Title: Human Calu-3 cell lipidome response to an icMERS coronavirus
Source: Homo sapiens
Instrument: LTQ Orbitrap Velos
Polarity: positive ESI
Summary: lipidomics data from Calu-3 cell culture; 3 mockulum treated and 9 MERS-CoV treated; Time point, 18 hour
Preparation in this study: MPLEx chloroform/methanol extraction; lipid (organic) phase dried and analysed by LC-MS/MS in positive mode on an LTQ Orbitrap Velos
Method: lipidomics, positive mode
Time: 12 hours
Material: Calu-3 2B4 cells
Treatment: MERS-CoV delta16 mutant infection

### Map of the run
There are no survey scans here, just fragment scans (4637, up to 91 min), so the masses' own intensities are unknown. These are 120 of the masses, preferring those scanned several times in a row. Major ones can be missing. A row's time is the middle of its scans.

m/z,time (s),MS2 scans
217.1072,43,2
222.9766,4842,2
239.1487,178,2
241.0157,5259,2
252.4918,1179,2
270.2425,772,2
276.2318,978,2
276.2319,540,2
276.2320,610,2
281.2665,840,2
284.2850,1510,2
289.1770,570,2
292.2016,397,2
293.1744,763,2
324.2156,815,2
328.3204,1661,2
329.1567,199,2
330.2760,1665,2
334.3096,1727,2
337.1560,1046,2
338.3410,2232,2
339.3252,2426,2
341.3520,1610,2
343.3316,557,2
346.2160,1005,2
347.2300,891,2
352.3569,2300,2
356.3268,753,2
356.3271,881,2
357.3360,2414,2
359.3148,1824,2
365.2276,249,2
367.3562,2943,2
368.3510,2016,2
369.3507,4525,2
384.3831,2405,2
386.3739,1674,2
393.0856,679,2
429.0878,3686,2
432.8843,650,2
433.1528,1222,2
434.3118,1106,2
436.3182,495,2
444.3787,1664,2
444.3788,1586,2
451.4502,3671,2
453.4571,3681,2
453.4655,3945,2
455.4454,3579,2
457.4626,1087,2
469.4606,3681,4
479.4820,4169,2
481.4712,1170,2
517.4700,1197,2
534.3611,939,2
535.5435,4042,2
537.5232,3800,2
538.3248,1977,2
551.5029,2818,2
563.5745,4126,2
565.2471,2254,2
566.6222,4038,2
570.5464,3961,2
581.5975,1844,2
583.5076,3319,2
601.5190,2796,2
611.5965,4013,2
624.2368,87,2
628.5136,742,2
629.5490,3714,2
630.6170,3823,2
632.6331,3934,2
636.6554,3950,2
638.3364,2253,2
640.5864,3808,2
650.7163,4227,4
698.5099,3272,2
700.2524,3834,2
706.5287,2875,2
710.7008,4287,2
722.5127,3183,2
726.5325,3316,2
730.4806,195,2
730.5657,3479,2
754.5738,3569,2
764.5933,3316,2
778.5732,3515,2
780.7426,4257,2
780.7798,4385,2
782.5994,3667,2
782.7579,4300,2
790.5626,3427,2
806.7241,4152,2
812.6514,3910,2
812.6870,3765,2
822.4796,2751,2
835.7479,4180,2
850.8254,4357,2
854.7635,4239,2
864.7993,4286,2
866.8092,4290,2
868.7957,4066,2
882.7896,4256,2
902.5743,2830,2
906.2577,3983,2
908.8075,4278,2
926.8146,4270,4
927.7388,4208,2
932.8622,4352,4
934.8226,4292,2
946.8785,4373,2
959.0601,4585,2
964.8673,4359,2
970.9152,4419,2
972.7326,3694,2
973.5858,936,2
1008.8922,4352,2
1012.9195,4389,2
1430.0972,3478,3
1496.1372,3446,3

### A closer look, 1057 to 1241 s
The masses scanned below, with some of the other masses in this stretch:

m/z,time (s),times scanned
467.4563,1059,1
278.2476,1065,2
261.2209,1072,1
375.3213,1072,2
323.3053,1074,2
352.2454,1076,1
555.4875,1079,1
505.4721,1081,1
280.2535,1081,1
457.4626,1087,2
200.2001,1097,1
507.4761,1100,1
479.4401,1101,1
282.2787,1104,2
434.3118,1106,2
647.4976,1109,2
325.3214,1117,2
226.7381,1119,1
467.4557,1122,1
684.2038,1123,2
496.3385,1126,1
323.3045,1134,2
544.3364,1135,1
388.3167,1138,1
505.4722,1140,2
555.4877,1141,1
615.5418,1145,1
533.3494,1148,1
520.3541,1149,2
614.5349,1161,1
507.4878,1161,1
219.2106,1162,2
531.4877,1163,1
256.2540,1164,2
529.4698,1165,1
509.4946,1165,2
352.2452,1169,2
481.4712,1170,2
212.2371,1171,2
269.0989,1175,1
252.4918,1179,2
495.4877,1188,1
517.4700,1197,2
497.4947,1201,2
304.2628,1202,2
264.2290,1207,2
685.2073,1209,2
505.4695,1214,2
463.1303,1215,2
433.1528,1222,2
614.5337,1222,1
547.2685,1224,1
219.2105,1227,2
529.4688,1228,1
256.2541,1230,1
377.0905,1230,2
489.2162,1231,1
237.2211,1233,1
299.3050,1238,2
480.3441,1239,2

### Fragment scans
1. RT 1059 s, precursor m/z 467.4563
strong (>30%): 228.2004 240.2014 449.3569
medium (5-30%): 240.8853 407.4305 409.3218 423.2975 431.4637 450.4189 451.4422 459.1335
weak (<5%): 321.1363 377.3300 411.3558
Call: Ion formula probably C29H59N2O2+. This scan alone may not settle the call. Much of the strong signal is not assigned to this ion.

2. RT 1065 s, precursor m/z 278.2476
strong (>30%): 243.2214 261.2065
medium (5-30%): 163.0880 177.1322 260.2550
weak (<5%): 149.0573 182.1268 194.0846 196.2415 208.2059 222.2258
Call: Composition C18H32NO+; not identified further. This scan alone may not settle the call.

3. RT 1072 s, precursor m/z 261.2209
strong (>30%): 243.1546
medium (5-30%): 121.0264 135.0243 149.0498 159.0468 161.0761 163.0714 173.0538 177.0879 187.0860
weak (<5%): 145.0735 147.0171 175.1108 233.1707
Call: Composition C18H29O+; not identified further. This scan alone may not settle the call. Much of the strong signal is not assigned to this ion.

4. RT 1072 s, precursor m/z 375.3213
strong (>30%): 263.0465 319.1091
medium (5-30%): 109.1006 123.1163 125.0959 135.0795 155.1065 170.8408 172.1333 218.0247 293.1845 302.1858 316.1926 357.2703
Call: Small ions: 172.1333 C9H18NO2+, 155.1065 C9H15O2+, 125.0959 C8H13O+, 123.1163 C9H15+, 109.1006 C8H13+.

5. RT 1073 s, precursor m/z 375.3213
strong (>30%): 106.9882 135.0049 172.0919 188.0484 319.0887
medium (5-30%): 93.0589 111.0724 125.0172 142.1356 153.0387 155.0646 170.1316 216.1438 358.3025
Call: Not annotated.

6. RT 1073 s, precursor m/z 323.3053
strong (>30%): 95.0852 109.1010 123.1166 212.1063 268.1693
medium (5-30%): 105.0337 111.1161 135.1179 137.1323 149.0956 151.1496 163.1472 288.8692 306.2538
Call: Composition C20H39N2O+; not identified further. This ion alone may not settle the call. Confidence 0.93.
Fragment ions: 95.0852 = C7H11+; 105.0337 = C7H5O+; 109.1010 = C8H13+; 111.1161 = C8H15+; 123.1166 = C9H15+; 137.1323 = C10H17+; 149.0956 = C10H13O+; 163.1472 = C12H19+

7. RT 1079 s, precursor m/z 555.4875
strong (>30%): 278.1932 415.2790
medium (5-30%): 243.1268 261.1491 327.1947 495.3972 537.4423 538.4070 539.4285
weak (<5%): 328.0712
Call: Ion formula probably C36H63N2O2+. This ion alone may not settle the call. Much of the strong signal is not assigned to this ion.

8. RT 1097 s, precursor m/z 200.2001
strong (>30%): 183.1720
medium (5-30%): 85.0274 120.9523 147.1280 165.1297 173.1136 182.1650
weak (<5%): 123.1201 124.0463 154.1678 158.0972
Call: Ion formula probably C12H26NO+. This scan alone may not settle the call.

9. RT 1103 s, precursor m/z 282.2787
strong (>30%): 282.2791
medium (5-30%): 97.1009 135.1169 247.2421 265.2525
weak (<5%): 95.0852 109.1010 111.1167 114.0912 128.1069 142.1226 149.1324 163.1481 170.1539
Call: A weak lead: FA 18:1 amide, C18H35NO, [M+H]+. Confidence 0.61.
Fragment ions: 95.0852 = C7H11+; 97.1009 = C7H13+; 109.1010 = C8H13+; 111.1167 = C8H15+; 114.0912 = C6H12NO+; 128.1069 = C7H14NO+; 135.1169 = C10H15+; 142.1226 = C8H16NO+; 149.1324 = C11H17+; 170.1539 = C10H20NO+; 247.2421 = C18H31+ (H2O + NH3 lost); 265.2525 = C18H33O+ (NH3 lost); 282.2791 = C18H36NO+ (precursor)

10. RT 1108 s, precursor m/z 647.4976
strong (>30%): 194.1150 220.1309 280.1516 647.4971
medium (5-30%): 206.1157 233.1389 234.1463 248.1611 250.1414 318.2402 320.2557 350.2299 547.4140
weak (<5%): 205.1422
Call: Likely formula C36H68N2O6 ([M+Na]+, ion C36H68N2NaO6+). Confidence 0.77.
Fragment ions: 194.1150 = C9H17NNaO2+; 206.1157 = C10H17NNaO2+; 220.1309 = C11H19NNaO2+; 233.1389 = C11H21O5+; 234.1463 = C12H21NNaO2+; 248.1611 = C13H23NNaO2+; 250.1414 = C12H21NNaO3+; 280.1516 = C13H23NNaO4+; 318.2402 = C18H33NNaO2+; 320.2557 = C18H35NNaO2+; 350.2299 = C18H33NNaO4+; 647.4971 = C36H68N2NaO6+ (precursor)

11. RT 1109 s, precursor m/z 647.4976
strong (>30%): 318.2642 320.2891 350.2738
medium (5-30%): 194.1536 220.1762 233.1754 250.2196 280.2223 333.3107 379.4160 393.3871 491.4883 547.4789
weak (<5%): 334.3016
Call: Ion formula probably C36H68N2NaO6+. This scan alone may not settle the call.

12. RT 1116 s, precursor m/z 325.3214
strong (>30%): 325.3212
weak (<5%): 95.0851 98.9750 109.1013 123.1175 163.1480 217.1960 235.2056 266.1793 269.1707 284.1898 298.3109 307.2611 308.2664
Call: Neutral losses: HCN to 298.3109. Small ions: 109.1013 C8H13+, 95.0851 C7H11+.

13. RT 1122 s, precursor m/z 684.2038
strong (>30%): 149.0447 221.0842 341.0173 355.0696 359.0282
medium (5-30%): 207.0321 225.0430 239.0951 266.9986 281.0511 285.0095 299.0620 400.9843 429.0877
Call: Small ions: 149.0447 C5H9O5+.

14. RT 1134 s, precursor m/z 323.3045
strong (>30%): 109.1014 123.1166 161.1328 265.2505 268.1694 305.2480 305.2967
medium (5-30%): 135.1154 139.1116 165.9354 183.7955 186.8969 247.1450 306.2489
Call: Ion formula probably C20H39N2O+. This scan alone may not settle the call.

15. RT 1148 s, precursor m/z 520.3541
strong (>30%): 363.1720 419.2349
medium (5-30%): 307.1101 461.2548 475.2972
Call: Tentatively bis(2,4-ditert-butylphenyl) ethyl phosphate, CCOP(=O)(Oc1ccc(C(C)(C)C)cc1C(C)(C)C)Oc1ccc(C(C)(C)C)cc1C(C)(C)C (C30H47O4P, [M+NH4]+). Confidence 0.63.
Fragment ions: 307.1101 = C16H20O4P+; 363.1720 = C20H28O4P+; 419.2349 = C24H36O4P+; 475.2972 = C28H44O4P+ (C2H7N lost)
Structure candidates for C30H47O4P [M+NH4]+, most likely first: 63% bis(2,4-ditert-butylphenyl) ethyl phosphate, CCOP(=O)(Oc1ccc(C(C)(C)C)cc1C(C)(C)C)Oc1ccc(C(C)(C)C)cc1C(C)(C)C; 37% not listed

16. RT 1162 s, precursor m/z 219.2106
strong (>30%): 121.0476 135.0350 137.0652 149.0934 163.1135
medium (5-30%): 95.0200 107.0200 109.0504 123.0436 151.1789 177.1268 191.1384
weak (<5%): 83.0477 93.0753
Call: Composition C16H27+; not identified further. This scan alone may not settle the call. Much of the strong signal is not assigned to this ion.

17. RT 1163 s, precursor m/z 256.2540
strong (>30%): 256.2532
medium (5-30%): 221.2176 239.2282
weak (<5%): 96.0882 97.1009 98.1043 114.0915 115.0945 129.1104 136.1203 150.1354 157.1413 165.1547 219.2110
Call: Neutral losses: NH3 to 239.2282, H2O + NH3 to 221.2176.

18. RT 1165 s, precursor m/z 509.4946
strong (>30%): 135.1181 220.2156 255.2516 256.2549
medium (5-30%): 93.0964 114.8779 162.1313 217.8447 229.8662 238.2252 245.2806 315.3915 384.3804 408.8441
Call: Ion formula probably C32H63N2O2+. The selected precursor is its M+2 isotope peak.

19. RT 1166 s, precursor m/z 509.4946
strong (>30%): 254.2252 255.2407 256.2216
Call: Ion formula probably C32H63N2O2+. The selected precursor is its M+2 isotope peak.

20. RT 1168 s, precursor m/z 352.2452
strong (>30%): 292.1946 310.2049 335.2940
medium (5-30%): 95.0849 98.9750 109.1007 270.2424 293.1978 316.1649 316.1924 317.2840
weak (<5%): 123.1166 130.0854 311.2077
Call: Small ions: 109.1007 C8H13+, 95.0849 C7H11+.

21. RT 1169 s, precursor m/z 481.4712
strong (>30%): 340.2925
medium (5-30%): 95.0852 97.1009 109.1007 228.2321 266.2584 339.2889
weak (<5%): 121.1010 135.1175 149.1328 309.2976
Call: Small ions: 109.1007 C8H13+, 97.1009 C7H13+, 95.0852 C7H11+.

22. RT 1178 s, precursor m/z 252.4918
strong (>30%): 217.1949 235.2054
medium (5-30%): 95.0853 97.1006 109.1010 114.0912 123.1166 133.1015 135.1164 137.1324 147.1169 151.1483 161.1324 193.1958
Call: Unassigned.

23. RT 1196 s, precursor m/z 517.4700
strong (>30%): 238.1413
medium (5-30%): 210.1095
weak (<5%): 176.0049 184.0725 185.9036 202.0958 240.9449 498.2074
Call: Ion formula probably C31H62N2NaO2+. This ion alone may not settle the call. Much of the strong signal is not assigned to this ion.

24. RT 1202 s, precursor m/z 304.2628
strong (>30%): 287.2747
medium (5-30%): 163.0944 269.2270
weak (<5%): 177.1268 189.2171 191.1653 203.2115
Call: Composition C20H34NO+; not identified further. This scan alone may not settle the call. Much of the strong signal is not assigned to this ion.

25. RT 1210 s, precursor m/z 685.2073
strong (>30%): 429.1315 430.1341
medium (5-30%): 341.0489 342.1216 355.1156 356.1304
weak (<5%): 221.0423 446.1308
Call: Reads as siloxane background ion. This scan alone may not settle the call. Confidence 0.93.

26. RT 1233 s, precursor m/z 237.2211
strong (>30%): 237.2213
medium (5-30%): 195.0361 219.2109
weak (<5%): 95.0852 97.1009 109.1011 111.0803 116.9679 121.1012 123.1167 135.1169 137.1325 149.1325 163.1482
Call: Composition C16H29O+; not identified further. Confidence 0.99.
Fragment ions: 95.0852 = C7H11+; 97.1009 = C7H13+; 109.1011 = C8H13+; 111.0803 = C7H11O+; 121.1012 = C9H13+; 123.1167 = C9H15+; 135.1169 = C10H15+; 137.1325 = C10H17+; 149.1325 = C11H17+ (C5H12O lost); 163.1482 = C12H19+ (C4H10O lost); 219.2109 = C16H27+ (H2O lost); 237.2213 = C16H29O+ (precursor)

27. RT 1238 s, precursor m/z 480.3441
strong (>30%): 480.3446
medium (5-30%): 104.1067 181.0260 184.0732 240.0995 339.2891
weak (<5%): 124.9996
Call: Likely formula C24H50NO6P ([M+H]+, ion C24H51NO6P+). Confidence 0.94. Class: Glycerophospholipids.
Fragment ions: 104.1067 = C5H14NO+; 124.9996 = C2H6O4P+; 181.0260 = C5H10O5P+; 184.0732 = C5H15NO4P+; 240.0995 = C8H19NO5P+; 339.2891 = C21H39O3+; 480.3446 = C24H51NO6P+ (precursor)

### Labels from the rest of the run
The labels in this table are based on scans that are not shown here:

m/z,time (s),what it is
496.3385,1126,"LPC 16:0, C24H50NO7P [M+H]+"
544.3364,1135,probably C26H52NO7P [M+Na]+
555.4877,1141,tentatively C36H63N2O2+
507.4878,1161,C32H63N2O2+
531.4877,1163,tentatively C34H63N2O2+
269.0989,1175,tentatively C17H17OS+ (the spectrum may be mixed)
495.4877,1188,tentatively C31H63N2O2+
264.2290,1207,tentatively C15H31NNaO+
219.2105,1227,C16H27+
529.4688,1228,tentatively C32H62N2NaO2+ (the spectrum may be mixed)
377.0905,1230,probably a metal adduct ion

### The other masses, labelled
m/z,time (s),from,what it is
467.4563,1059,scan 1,tentatively C29H59N2O2+ (the spectrum may be mixed)
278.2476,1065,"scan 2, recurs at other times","probably C18H32NO+ (perhaps background, or a peak's tail)"
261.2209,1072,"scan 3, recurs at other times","probably C18H29O+ (the spectrum may be mixed) (perhaps background, or a peak's tail)"
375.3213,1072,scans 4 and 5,unassigned
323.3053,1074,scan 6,probably C20H39N2O+
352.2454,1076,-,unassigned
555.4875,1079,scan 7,tentatively C36H63N2O2+ (the spectrum may be mixed)
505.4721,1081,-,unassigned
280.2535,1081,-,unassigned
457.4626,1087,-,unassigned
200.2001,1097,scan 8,tentatively C12H26NO+
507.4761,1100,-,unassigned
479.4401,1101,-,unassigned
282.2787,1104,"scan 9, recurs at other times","tentatively FA 18:1 amide, C18H35NO [M+H]+, usually a lab contaminant (perhaps background, or a peak's tail)"
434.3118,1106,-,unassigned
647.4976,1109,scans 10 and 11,probably C36H68N2O6 [M+Na]+
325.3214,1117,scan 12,unassigned
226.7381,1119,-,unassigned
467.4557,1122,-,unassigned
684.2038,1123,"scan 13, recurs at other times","unassigned (perhaps background, or a peak's tail)"
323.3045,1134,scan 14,tentatively C20H39N2O+
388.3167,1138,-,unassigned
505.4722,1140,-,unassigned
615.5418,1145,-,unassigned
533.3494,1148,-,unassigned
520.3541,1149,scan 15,"tentatively bis(2,4-ditert-butylphenyl) ethyl phosphate, C30H47O4P [M+NH4]+, usually a lab contaminant"
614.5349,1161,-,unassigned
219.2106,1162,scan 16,probably C16H27+ (the spectrum may be mixed)
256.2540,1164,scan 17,unassigned
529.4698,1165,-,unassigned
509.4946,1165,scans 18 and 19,perhaps an isotope peak of C32H63N2O2+
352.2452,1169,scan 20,unassigned
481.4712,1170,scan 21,unassigned
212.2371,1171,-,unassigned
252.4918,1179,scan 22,unassigned
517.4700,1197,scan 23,tentatively C31H62N2NaO2+ (the spectrum may be mixed)
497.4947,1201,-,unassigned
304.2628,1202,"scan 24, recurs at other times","probably C20H34NO+ (the spectrum may be mixed) (perhaps background, or a peak's tail)"
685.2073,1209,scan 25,probably a siloxane background ion
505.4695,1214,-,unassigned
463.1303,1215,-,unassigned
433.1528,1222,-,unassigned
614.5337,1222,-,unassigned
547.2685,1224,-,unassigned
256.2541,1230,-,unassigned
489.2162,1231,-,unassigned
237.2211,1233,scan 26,C16H29O+
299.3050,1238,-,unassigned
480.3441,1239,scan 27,probably C24H50NO6P [M+H]+